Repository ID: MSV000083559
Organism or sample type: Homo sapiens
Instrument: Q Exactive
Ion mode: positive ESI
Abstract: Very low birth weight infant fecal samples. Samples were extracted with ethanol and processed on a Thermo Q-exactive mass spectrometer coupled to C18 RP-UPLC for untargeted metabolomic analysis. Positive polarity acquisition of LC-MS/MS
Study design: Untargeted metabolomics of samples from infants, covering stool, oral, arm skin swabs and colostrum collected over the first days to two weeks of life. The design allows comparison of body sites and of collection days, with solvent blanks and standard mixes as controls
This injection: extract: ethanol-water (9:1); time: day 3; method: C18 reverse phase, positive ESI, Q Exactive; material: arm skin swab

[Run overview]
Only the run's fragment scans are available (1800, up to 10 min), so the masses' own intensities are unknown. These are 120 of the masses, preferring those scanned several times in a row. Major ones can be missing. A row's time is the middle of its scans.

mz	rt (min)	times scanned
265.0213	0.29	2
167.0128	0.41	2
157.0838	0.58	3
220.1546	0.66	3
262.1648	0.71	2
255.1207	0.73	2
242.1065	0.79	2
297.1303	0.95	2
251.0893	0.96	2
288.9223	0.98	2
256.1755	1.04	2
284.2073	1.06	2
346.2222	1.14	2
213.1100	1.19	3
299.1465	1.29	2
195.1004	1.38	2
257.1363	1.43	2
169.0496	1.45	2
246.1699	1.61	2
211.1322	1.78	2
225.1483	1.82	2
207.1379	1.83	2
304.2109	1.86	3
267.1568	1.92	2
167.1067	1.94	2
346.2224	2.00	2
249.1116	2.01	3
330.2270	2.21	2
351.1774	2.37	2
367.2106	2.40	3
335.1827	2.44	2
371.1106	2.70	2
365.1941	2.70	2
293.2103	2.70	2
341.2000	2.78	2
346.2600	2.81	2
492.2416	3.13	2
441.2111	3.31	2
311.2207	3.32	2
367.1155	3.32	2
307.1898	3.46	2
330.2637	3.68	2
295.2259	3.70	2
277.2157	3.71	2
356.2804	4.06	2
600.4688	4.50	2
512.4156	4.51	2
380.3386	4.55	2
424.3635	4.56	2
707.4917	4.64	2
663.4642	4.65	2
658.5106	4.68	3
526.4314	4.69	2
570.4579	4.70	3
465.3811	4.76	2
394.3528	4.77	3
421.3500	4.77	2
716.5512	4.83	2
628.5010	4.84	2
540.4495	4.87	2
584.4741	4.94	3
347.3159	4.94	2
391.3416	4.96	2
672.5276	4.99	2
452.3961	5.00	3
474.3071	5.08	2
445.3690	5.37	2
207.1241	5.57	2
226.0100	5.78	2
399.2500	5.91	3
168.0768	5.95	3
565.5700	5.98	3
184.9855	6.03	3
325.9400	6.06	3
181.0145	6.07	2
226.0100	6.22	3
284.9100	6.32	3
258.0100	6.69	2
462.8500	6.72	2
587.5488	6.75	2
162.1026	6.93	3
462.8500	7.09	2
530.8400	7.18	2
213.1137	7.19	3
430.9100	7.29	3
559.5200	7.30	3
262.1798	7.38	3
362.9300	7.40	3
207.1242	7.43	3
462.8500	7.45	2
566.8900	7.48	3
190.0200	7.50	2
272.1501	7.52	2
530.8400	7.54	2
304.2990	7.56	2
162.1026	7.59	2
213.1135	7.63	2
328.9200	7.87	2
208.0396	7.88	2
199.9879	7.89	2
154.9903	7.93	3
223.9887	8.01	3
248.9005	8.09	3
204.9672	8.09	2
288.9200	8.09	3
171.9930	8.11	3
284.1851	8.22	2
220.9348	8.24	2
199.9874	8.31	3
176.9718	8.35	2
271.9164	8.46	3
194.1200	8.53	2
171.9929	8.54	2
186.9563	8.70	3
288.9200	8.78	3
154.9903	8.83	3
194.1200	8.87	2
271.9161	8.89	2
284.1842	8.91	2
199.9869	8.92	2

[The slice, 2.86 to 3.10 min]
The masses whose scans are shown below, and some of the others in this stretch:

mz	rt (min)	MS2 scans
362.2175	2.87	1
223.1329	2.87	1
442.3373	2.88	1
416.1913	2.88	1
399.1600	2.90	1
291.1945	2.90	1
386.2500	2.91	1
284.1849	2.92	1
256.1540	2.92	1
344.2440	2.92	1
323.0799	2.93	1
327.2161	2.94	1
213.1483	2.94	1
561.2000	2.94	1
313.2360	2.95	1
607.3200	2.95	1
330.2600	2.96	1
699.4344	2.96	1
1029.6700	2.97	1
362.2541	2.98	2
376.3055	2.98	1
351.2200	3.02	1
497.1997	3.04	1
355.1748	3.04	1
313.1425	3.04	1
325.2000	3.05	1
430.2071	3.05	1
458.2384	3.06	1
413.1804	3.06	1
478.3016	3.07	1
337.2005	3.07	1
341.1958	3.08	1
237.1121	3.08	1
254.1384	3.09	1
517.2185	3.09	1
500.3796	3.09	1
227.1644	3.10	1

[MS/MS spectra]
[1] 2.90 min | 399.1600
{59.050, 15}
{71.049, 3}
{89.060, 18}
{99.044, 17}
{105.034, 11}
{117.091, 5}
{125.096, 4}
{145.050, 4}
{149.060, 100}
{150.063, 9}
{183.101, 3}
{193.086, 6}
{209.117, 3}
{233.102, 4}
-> Best ion formula, uncertain: C18H27N2O6S+. Another ion of the same compound would help confirm this.
Peak assignments: 193.086 C11H13O3+; 149.060 C9H9O2+; 117.091 C6H13O2+; 105.034 C7H5O+; 99.044 C5H7O2+; 89.060 C4H9O2+; 59.050 C3H7O+

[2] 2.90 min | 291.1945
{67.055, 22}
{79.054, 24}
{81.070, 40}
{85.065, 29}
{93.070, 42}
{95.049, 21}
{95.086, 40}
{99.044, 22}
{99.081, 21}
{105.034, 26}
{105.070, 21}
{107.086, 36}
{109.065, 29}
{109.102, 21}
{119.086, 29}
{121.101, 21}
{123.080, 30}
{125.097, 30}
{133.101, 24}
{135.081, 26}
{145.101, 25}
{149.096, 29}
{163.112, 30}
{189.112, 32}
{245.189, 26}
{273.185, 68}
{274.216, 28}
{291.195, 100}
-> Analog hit: FA 18:2;O3 | [M+H-2H2O]+ | delta -2.0157 | -H2. That gives C18H27O3+. The link is tentative.
Peak assignments: 291.195 precursor; 273.185 C18H25O2+ (loss of H2O); 245.189 C17H25O+ (loss of CH2O2); 163.112 C11H15O+; 149.096 C10H13O+; 145.101 C11H13+; 135.081 C9H11O+; 133.101 C10H13+; 125.097 C8H13O+; 123.080 C8H11O+; 121.101 C9H13+; 119.086 C9H11+; 109.102 C8H13+; 109.065 C7H9O+; 107.086 C8H11+; 105.070 C8H9+; 105.034 C7H5O+; 95.086 C7H11+; 95.049 C6H7O+; 93.070 C7H9+; 81.070 C6H9+; 79.054 C6H7+; 67.055 C5H7+

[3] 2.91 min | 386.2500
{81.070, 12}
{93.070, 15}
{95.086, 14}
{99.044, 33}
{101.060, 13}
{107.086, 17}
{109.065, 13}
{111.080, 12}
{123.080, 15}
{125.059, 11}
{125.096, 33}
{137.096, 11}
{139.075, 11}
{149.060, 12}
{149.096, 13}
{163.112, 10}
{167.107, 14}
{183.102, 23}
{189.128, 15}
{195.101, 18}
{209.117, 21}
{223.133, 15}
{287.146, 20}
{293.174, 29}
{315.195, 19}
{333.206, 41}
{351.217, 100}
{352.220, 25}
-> Ion C20H36NO6+, likely [M+NH4]+ of C20H32O6; structure open.
Peak assignments: 351.217 C20H31O5+ (loss of H2O + NH3); 333.206 C20H29O4+ (loss of 2 H2O + NH3); 315.195 C20H27O3+; 293.174 C17H25O4+; 223.133 C13H19O3+; 209.117 C12H17O3+; 195.101 C11H15O3+; 189.128 C13H17O+; 183.102 C10H15O3+; 167.107 C10H15O2+; 163.112 C11H15O+; 149.096 C10H13O+; 149.060 C9H9O2+; 139.075 C8H11O2+; 137.096 C9H13O+; 125.096 C8H13O+; 125.059 C7H9O2+; 123.080 C8H11O+; 111.080 C7H11O+; 109.065 C7H9O+; 107.086 C8H11+; 101.060 C5H9O2+; 99.044 C5H7O2+; 95.086 C7H11+; 93.070 C7H9+; 81.070 C6H9+

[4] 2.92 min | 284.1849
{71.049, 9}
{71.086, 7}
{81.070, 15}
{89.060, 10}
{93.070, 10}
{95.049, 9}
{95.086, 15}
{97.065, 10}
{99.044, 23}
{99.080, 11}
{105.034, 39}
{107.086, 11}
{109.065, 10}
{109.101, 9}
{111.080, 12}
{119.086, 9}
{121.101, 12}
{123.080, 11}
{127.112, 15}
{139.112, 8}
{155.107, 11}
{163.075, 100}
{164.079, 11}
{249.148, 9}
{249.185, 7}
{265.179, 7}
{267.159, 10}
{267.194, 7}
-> Ion C15H26NO4+, likely [M+NH4]+ of C15H22O4; structure open.
Peak assignments: 267.159 C15H23O4+ (loss of NH3); 249.148 C15H21O3+ (loss of H2O + NH3); 155.107 C9H15O2+; 139.112 C9H15O+; 127.112 C8H15O+; 123.080 C8H11O+; 121.101 C9H13+; 119.086 C9H11+; 111.080 C7H11O+; 109.101 C8H13+; 109.065 C7H9O+; 107.086 C8H11+; 105.034 C7H5O+; 99.080 C6H11O+; 99.044 C5H7O2+; 97.065 C6H9O+; 95.086 C7H11+; 95.049 C6H7O+; 93.070 C7H9+; 81.070 C6H9+; 71.086 C5H11+; 71.049 C4H7O+

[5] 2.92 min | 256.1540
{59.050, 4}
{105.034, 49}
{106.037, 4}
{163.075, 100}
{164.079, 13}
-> Ion C13H22NO4+, likely [M+NH4]+ of C13H18O4; structure open. Class: Benzene and substituted derivatives.
Peak assignments: 163.075 C10H11O2+; 105.034 C7H5O+; 59.050 C3H7O+
Candidates for C13H18O4 [M+NH4]+, with the chance of each: 1-(1-hydroxypropan-2-yloxy)propan-2-yl benzoate, CC(CO)OCC(C)OC(=O)c1ccccc1 (0.13); 1-(2-hydroxypropoxy)propan-2-yl benzoate, CC(O)COCC(C)OC(=O)c1ccccc1 (0.10); 2-(2-hydroxypropoxy)propyl benzoate, CC(O)COC(C)COC(=O)c1ccccc1 (0.08); 2-(1-hydroxypropan-2-yloxy)propyl benzoate, CC(CO)OC(C)COC(=O)c1ccccc1 (0.05); other (0.64)

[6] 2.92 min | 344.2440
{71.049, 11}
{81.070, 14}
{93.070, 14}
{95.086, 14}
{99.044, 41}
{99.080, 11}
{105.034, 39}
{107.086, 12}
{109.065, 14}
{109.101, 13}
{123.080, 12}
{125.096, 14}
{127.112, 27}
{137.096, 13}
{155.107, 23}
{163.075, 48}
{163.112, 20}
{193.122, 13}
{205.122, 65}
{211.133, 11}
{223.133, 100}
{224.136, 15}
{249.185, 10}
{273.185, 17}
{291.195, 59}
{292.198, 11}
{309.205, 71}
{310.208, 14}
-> Ion C18H34NO5+, likely [M+NH4]+ of C18H30O5; structure open.
Peak assignments: 309.205 C18H29O4+ (loss of H2O + NH3); 291.195 C18H27O3+ (loss of 2 H2O + NH3); 273.185 C18H25O2+; 249.185 C16H25O2+; 211.133 C12H19O3+; 163.112 C11H15O+; 163.075 C10H11O2+; 155.107 C9H15O2+; 137.096 C9H13O+; 127.112 C8H15O+; 125.096 C8H13O+; 123.080 C8H11O+; 109.101 C8H13+; 109.065 C7H9O+; 107.086 C8H11+; 105.034 C7H5O+; 99.080 C6H11O+; 99.044 C5H7O2+; 95.086 C7H11+; 93.070 C7H9+; 81.070 C6H9+; 71.049 C4H7O+

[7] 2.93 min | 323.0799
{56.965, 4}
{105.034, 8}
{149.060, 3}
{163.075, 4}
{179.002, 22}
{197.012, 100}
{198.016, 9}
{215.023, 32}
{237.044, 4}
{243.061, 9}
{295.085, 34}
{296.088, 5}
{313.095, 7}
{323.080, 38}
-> Likely metal adduct ion.

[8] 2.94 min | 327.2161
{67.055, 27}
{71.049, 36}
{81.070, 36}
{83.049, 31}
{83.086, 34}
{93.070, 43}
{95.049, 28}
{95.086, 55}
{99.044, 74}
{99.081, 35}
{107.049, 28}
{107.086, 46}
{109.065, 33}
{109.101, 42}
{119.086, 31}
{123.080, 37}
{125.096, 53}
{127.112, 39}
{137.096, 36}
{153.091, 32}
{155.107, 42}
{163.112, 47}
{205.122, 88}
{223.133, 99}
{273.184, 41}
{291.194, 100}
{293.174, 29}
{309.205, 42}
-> Appears at about the same time as scan 6, and together they fit one molecule, C18H30O5, as [M+NH4]+ there and [M+H]+ here. That would make the ion C18H31O5+.
Peak assignments: 309.205 C18H29O4+ (loss of H2O); 293.174 C17H25O4+; 291.194 C18H27O3+ (loss of 2 H2O); 273.184 C18H25O2+ (loss of 3 H2O); 223.133 C13H19O3+; 163.112 C11H15O+; 155.107 C9H15O2+; 153.091 C9H13O2+; 137.096 C9H13O+; 127.112 C8H15O+; 125.096 C8H13O+; 123.080 C8H11O+; 119.086 C9H11+; 109.101 C8H13+; 109.065 C7H9O+; 107.086 C8H11+; 107.049 C7H7O+; 99.081 C6H11O+; 99.044 C5H7O2+; 95.086 C7H11+; 95.049 C6H7O+; 93.070 C7H9+; 83.086 C6H11+; 83.049 C5H7O+; 81.070 C6H9+; 71.049 C4H7O+; 67.055 C5H7+

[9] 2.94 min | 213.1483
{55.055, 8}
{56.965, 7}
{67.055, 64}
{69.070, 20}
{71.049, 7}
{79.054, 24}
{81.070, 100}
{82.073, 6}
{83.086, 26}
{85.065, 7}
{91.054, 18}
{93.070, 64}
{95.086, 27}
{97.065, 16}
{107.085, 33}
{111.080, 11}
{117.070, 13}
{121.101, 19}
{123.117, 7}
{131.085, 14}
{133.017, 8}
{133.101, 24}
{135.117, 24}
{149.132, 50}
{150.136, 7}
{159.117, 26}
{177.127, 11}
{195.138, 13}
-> The ion is C12H21O3+.
Peak assignments: 195.138 C12H19O2+ (loss of H2O); 177.127 C12H17O+ (loss of 2 H2O); 159.117 C12H15+ (loss of 3 H2O); 149.132 C11H17+ (loss of CH2O2 + H2O); 135.117 C10H15+ (loss of C2H6O3); 133.101 C10H13+; 131.085 C10H11+; 123.117 C9H15+ (loss of C3H6O3); 121.101 C9H13+ (loss of C3H8O3); 117.070 C9H9+; 111.080 C7H11O+; 107.085 C8H11+; 97.065 C6H9O+; 95.086 C7H11+; 93.070 C7H9+; 91.054 C7H7+; 85.065 C5H9O+; 83.086 C6H11+; 81.070 C6H9+; 79.054 C6H7+; 71.049 C4H7O+; 69.070 C5H9+; 67.055 C5H7+; 55.055 C4H7+

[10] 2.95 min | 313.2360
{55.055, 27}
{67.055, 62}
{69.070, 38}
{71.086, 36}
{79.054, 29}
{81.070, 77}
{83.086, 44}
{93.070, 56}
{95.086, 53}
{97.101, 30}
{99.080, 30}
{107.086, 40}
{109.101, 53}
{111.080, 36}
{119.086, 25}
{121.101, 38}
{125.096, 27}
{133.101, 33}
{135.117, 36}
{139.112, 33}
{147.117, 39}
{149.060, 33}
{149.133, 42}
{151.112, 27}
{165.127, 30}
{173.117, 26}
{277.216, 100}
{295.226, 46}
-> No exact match. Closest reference: FA 18:2;O3 ([M+H-H2O]+ 311.2217), shifted by +2.0157 (+H2). Ion formula C18H33O4+. Probably two more hydrogens (a reduced form); the site is not known. The formula is firmer than the structure.
Peak assignments: 295.226 C18H31O3+ (loss of H2O); 277.216 C18H29O2+ (loss of 2 H2O); 165.127 C11H17O+; 151.112 C10H15O+; 149.133 C11H17+; 147.117 C11H15+; 139.112 C9H15O+; 135.117 C10H15+; 133.101 C10H13+; 125.096 C8H13O+; 121.101 C9H13+; 119.086 C9H11+; 111.080 C7H11O+; 109.101 C8H13+; 107.086 C8H11+; 99.080 C6H11O+; 97.101 C7H13+; 95.086 C7H11+; 93.070 C7H9+; 83.086 C6H11+; 81.070 C6H9+; 79.054 C6H7+; 71.086 C5H11+; 69.070 C5H9+; 67.055 C5H7+; 55.055 C4H7+

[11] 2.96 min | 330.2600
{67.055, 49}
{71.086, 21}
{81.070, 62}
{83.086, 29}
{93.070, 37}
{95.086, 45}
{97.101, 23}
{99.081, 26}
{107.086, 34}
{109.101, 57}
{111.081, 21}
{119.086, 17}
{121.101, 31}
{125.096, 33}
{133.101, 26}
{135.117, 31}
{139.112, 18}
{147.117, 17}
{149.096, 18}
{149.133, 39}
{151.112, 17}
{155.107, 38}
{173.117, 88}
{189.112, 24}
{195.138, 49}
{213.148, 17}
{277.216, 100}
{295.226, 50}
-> Low-mass fragments fit 121.101 C9H13+, 119.086 C9H11+, 109.101 C8H13+, 107.086 C8H11+, 97.101 C7H13+, 95.086 C7H11+, 93.070 C7H9+, 83.086 C6H11+, 81.070 C6H9+, 71.086 C5H11+, 67.055 C5H7+. Formula: undetermined. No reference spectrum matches.

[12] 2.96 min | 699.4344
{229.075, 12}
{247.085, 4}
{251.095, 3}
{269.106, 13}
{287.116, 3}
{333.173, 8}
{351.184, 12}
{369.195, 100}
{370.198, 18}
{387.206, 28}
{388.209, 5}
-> Best ion formula, uncertain: C37H63O12+. A better scan would help confirm this. Much of the strong signal is not assigned to this ion.

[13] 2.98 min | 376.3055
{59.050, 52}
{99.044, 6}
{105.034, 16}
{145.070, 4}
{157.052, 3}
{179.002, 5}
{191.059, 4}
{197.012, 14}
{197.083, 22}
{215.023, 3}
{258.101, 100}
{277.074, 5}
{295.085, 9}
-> Best ion formula, uncertain: C20H42NO5+. A better scan would help confirm this.

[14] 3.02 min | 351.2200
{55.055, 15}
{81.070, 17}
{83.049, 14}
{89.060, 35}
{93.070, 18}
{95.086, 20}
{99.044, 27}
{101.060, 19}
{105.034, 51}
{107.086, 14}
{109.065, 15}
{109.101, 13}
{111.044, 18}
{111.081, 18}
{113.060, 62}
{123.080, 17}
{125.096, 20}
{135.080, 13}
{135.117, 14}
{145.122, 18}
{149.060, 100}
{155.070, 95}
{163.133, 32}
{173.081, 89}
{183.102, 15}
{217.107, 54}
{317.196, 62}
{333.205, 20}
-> Low-mass fragments fit 163.133 C8H19O3+, 135.117 C10H15+, 109.101 C8H13+, 107.086 C8H11+, 101.060 C5H9O2+, 95.086 C7H11+, 93.070 C7H9+, 89.060 C4H9O2+, 81.070 C6H9+, 55.055 C4H7+. Tentative formulas, best first: C17H35O5S+ 0.17. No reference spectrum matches.

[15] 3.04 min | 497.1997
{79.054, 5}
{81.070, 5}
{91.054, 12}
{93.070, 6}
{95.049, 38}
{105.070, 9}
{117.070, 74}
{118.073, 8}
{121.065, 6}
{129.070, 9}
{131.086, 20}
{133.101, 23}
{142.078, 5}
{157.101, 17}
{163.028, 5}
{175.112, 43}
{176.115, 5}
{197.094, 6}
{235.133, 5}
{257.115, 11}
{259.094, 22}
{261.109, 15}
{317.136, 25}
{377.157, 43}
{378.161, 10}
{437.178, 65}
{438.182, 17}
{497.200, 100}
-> Ion C22H34NaO11+, likely [M+Na]+ of C22H34O11; structure open.
Peak assignments: 497.200 precursor; 437.178 C20H30NaO9+ (loss of C2H4O2); 317.136 C16H22NaO5+; 261.109 C13H18NaO4+; 259.094 C13H16NaO4+; 257.115 C14H18NaO3+; 235.133 C14H19O3+; 197.094 C12H14NaO+; 175.112 C12H15O+; 157.101 C12H13+; 133.101 C10H13+; 131.086 C10H11+; 129.070 C10H9+; 121.065 C8H9O+; 117.070 C9H9+; 105.070 C8H9+; 95.049 C6H7O+; 93.070 C7H9+; 91.054 C7H7+; 81.070 C6H9+; 79.054 C6H7+

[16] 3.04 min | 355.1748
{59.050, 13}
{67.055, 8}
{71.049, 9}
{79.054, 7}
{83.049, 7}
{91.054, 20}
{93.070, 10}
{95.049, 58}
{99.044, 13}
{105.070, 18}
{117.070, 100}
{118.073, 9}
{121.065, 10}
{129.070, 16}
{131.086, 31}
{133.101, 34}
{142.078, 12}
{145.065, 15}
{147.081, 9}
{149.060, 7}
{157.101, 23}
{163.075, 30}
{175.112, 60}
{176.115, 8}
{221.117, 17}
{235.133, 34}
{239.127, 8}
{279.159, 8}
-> Ion C18H27O7+, likely [M+H]+ of C18H26O7; structure open.
Peak assignments: 279.159 C16H23O4+ (loss of C2H4O3); 239.127 C13H19O4+; 235.133 C14H19O3+; 221.117 C13H17O3+; 175.112 C12H15O+; 163.075 C10H11O2+; 157.101 C12H13+; 149.060 C9H9O2+; 147.081 C10H11O+; 145.065 C10H9O+; 142.078 C11H10+•; 133.101 C10H13+; 131.086 C10H11+; 129.070 C10H9+; 121.065 C8H9O+; 117.070 C9H9+; 105.070 C8H9+; 99.044 C5H7O2+; 95.049 C6H7O+; 93.070 C7H9+; 91.054 C7H7+; 83.049 C5H7O+; 79.054 C6H7+; 71.049 C4H7O+; 67.055 C5H7+; 59.050 C3H7O+

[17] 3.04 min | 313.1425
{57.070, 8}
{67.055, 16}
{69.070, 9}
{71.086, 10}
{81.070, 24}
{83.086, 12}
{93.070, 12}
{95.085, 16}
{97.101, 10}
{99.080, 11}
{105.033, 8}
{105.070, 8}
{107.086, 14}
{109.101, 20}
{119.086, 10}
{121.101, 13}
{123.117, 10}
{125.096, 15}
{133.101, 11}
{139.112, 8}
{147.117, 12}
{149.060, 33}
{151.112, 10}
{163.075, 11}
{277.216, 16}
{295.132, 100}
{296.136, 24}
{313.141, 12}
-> Best ion formula, uncertain: C19H21O4+.
Peak assignments: 313.141 precursor; 295.132 C19H19O3+ (loss of H2O); 163.075 C10H11O2+; 151.112 C10H15O+; 149.060 C9H9O2+; 147.117 C11H15+; 139.112 C9H15O+; 133.101 C10H13+; 125.096 C8H13O+; 123.117 C9H15+; 121.101 C9H13+; 119.086 C9H11+; 109.101 C8H13+; 107.086 C8H11+; 105.070 C8H9+; 105.033 C7H5O+; 99.080 C6H11O+; 97.101 C7H13+; 95.085 C7H11+; 93.070 C7H9+; 83.086 C6H11+; 81.070 C6H9+; 71.086 C5H11+; 69.070 C5H9+; 67.055 C5H7+; 57.070 C4H9+

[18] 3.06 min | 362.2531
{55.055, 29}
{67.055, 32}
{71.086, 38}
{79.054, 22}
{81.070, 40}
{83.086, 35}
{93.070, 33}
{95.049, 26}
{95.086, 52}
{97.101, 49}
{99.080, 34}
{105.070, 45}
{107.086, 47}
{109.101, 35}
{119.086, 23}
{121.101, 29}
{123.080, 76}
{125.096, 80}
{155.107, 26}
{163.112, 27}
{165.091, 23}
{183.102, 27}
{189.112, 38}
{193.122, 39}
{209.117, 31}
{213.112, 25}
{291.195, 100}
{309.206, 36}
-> Ion C18H36NO6+, likely [M+NH4]+ of C18H32O6; structure open.
Peak assignments: 309.206 C18H29O4+ (loss of 2 H2O + NH3); 291.195 C18H27O3+; 193.122 C12H17O2+; 189.112 C9H17O4+; 183.102 C10H15O3+; 165.091 C10H13O2+; 163.112 C11H15O+; 155.107 C9H15O2+; 125.096 C8H13O+; 123.080 C8H11O+; 121.101 C9H13+; 119.086 C9H11+; 109.101 C8H13+; 107.086 C8H11+; 105.070 C8H9+; 99.080 C6H11O+; 97.101 C7H13+; 95.086 C7H11+; 95.049 C6H7O+; 93.070 C7H9+; 83.086 C6H11+; 81.070 C6H9+; 79.054 C6H7+; 71.086 C5H11+; 67.055 C5H7+; 55.055 C4H7+

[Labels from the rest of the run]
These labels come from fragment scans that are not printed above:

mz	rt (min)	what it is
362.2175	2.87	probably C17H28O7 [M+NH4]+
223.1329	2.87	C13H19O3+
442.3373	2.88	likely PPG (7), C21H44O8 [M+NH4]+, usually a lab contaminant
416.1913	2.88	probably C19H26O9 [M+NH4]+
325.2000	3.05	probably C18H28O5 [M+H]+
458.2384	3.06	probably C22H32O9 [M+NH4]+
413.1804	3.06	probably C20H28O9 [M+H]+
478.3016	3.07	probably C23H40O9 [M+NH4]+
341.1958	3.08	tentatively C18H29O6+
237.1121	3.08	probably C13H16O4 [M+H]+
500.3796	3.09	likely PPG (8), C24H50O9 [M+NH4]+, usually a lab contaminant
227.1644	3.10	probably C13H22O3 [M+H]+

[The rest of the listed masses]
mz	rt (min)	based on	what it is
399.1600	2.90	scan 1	tentatively C18H27N2O6S+
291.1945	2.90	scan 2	C18H27O3+
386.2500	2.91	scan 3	probably C20H32O6 [M+NH4]+
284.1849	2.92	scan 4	probably C15H22O4 [M+NH4]+
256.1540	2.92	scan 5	probably C13H18O4 [M+NH4]+
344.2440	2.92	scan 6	probably C18H30O5 [M+NH4]+
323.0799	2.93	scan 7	probably a metal adduct ion
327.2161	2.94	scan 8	C18H31O5+
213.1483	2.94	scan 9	C12H21O3+
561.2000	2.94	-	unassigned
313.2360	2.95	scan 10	C18H33O4+
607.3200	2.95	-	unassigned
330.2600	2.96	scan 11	unassigned
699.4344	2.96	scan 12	tentatively C37H63O12+ (the spectrum may be mixed)
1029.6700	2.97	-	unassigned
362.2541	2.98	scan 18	probably C18H32O6 [M+NH4]+
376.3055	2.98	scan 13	tentatively C20H42NO5+
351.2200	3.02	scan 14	unassigned
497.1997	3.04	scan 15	probably C22H34O11 [M+Na]+
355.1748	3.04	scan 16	probably C18H26O7 [M+H]+
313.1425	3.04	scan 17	tentatively C19H21O4+
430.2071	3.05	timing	probably [M+NH4]+ of the molecule that gives 413.1804 (C20H28O9)
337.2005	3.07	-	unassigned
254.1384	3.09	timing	probably [M+NH4]+ of the molecule that gives 237.1121 (C13H16O4)
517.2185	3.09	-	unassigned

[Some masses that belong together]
- At 3.06 min, 2 masses probably come from one molecule, C20H28O9: 413.1804 [M+H]+ and 430.2071 [M+NH4]+.
- At 3.08 min, 2 masses probably come from one molecule, C13H16O4: 237.1121 [M+H]+ and 254.1384 [M+NH4]+.